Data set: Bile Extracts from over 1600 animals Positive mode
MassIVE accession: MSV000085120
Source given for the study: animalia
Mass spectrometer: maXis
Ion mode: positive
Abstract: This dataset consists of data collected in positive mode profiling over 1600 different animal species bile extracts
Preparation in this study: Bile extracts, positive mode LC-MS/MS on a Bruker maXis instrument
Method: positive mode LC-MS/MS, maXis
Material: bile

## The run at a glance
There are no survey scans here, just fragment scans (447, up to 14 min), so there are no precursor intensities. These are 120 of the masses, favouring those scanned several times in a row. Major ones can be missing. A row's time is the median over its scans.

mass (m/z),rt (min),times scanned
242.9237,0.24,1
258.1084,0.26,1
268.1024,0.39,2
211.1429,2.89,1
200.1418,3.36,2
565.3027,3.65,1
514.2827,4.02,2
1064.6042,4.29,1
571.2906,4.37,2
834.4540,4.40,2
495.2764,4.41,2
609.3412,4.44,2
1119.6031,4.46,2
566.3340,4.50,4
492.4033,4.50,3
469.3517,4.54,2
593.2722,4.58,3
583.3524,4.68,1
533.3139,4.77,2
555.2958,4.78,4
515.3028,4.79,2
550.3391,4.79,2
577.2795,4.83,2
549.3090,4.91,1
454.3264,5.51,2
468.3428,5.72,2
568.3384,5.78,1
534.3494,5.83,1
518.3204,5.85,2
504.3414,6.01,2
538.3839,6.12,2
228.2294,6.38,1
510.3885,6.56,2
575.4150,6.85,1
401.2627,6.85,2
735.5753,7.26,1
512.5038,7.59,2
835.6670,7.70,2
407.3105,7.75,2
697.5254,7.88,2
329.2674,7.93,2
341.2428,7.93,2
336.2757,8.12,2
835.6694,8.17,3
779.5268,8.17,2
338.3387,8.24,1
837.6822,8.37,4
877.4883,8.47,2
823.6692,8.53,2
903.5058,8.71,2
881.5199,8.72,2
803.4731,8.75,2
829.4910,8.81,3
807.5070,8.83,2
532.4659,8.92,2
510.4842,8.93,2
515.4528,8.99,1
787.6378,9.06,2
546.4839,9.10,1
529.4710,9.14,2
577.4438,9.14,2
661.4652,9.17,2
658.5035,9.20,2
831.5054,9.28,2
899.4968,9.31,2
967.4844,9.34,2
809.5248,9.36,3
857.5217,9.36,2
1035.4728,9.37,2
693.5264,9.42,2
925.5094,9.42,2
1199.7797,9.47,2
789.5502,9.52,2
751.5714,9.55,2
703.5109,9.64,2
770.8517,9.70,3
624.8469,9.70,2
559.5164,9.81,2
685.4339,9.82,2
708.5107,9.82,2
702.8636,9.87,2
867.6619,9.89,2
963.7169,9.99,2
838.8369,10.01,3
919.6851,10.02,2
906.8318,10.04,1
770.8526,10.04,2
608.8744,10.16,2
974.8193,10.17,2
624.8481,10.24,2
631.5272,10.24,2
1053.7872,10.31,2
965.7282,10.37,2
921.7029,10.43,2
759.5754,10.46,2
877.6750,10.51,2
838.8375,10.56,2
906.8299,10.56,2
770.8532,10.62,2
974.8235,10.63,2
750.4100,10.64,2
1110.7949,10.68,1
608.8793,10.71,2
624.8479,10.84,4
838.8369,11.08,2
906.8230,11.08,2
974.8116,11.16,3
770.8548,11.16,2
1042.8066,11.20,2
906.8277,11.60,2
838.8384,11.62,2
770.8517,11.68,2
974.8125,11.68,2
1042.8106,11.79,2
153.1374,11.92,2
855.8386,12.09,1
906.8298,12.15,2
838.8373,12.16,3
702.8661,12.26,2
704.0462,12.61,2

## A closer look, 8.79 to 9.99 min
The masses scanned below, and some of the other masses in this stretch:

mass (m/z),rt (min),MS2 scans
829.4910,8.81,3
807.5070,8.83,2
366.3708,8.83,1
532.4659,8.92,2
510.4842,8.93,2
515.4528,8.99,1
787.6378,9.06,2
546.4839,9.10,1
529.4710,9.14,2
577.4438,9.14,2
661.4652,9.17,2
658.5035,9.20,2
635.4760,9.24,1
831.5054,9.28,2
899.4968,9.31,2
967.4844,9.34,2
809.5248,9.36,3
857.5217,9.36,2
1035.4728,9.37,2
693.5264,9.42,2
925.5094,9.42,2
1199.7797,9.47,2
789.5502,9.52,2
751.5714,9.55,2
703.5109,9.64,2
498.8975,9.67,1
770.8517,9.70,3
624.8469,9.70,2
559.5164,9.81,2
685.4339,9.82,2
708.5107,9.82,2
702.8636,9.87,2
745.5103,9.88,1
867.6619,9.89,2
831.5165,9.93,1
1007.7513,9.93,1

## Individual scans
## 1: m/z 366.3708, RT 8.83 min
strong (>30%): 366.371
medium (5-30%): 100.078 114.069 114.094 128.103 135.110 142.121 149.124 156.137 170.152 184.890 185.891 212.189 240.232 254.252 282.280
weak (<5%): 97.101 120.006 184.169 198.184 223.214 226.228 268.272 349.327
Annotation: The ion is C24H48NO+. This scan alone may not settle the call.

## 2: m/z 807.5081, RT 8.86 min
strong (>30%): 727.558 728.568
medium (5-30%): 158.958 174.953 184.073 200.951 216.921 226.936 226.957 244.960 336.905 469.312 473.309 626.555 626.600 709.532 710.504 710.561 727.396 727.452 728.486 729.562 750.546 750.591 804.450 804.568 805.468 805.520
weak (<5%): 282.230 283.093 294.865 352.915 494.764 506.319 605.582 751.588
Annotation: Ion formula probably C45H76O10P+. Another ion of the same compound would help confirm this. Much of the strong signal is not assigned to this ion.

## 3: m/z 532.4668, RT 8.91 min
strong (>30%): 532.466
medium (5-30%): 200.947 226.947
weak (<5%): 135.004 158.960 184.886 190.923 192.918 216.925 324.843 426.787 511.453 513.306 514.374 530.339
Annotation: Ion formula probably C34H62NO3+. This scan alone may not settle the call.

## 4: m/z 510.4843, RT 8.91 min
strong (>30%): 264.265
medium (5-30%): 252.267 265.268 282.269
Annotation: The ion is C32H64NO3+. This scan alone may not settle the call. Much of the strong signal is not assigned to this ion.

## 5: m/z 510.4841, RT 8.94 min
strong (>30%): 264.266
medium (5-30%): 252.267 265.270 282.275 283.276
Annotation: C32H64NO3+; most likely C32H63NO3 as [M+H]+. No structure assigned. Confidence 0.91. Class: Sphingolipids. This scan alone may not settle the call.
Annotated peaks: 252.267 C17H34N+ | 264.266 C18H34N+

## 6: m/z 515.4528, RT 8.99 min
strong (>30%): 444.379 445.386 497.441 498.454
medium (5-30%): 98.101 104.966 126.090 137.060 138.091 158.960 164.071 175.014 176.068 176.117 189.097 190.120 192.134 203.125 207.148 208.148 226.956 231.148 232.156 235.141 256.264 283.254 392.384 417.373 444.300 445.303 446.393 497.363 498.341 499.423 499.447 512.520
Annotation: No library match. Formula candidates: C33H59N2O2+, score 0.77. Top candidate: [M+H]+ of C33H58N2O2. Assuming C33H59N2O2+: fragment formulas: 499.423 C32H55N2O2+, 497.441 C33H57N2O+, 444.379 C29H50NO2+, 417.373 C28H49O2+, 256.264 C16H34NO+, 235.141 C13H19N2O2+, 231.148 C14H19N2O+, 207.148 C12H19N2O+, 164.071 C9H10NO2+, 138.091 C8H12NO+, 137.060 C8H9O2+, 126.090 C7H12NO+. Losses from the precursor: H2O to 497.441.

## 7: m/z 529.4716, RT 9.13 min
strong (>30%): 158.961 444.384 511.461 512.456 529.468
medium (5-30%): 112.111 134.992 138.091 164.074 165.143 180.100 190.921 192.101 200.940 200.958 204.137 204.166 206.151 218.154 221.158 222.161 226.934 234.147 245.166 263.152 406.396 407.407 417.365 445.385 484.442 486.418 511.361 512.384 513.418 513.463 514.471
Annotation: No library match. Formula: undetermined. Losses from the precursor: H2O to 511.461. Low-mass fragments fit 112.111 C7H14N+.

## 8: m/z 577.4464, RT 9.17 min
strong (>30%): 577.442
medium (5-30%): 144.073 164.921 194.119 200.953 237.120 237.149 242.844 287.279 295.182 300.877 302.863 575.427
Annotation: Ion formula probably C35H61O6+. This scan alone may not settle the call.

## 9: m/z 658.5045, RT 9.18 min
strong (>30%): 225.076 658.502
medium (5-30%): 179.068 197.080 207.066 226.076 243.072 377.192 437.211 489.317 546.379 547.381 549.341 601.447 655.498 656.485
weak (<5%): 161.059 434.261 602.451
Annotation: Ion formula probably C39H70NaO6+. The selected precursor is its M+1 isotope peak. Confidence 0.77.

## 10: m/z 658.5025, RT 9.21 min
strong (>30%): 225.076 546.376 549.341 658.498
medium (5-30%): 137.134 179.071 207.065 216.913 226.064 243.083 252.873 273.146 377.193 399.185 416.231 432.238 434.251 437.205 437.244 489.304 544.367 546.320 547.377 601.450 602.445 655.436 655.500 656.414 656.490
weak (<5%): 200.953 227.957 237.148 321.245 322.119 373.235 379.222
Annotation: Ion formula probably C39H70NaO6+. The selected precursor is its M+1 isotope peak.

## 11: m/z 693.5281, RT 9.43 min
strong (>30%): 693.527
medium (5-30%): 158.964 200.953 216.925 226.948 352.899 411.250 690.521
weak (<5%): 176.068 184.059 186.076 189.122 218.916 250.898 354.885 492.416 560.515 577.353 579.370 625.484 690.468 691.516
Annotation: Likely inorganic or metal-containing ion. This scan alone may not settle the call. Confidence 0.78.

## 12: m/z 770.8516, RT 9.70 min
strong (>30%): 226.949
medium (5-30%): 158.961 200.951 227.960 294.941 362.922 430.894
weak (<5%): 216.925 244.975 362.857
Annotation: Likely salt cluster ion. Confidence 0.90.

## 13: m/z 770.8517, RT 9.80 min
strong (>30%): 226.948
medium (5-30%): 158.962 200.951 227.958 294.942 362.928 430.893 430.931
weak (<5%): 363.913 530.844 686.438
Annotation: Likely salt cluster ion. Confidence 0.90.

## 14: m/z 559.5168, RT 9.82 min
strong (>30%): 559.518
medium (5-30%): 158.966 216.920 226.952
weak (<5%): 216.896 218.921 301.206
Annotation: Likely inorganic or metal-containing ion. Confidence 0.80.

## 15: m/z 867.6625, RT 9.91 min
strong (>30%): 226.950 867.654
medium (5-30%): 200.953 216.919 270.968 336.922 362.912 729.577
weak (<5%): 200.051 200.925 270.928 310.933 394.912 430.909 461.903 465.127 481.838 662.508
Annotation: Ion formula probably C49H92N2O8P+.
Annotated peaks: 662.508 C36H73NO7P+ | 867.654 C49H92N2O8P+ precursor

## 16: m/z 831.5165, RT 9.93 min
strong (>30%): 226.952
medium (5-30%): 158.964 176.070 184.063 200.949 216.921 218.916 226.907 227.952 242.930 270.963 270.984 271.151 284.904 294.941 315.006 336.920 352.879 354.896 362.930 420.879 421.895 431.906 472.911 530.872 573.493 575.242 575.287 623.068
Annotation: Ion formula probably C44H82KNaO8P+. Another ion of the same compound would help confirm this. Confidence 0.82.
Annotated peaks: 226.952 C6H5KO5P+ | 575.287 C28H50KNaO6P+

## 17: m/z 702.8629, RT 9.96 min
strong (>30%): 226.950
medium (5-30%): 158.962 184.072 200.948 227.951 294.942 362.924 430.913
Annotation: Likely salt cluster ion. This scan alone may not settle the call. Confidence 0.80.

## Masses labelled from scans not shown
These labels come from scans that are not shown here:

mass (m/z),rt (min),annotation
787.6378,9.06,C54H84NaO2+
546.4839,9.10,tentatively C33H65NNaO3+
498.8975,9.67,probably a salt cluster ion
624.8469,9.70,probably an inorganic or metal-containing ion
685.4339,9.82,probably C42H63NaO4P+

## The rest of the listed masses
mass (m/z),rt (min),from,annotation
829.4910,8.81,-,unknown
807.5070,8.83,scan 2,tentatively C45H76O10P+ (the spectrum may be mixed)
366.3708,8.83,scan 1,probably C24H48NO+
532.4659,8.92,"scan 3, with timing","tentatively C34H62NO3+, though it may just be [M+Na]+ of the molecule that gives 510.4842 (C32H63NO3)"
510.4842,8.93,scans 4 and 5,probably C32H63NO3 [M+H]+
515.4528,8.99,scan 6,unknown
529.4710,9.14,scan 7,unknown
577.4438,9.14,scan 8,tentatively C35H61O6+
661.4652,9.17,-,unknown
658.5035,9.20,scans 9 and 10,perhaps an isotope peak of C39H70NaO6+
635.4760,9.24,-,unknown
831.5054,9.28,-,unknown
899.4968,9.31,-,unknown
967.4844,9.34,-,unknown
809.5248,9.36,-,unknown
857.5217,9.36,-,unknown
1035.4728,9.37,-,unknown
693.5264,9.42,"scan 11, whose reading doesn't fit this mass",unknown
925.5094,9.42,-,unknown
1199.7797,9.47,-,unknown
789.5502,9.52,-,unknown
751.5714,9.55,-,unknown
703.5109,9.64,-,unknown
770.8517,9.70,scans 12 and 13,probably a salt cluster ion
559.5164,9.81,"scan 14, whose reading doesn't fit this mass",unknown
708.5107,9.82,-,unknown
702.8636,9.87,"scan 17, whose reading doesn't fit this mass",unknown
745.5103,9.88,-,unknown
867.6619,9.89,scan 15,tentatively C49H92N2O8P+
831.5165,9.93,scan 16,tentatively C44H82KNaO8P+
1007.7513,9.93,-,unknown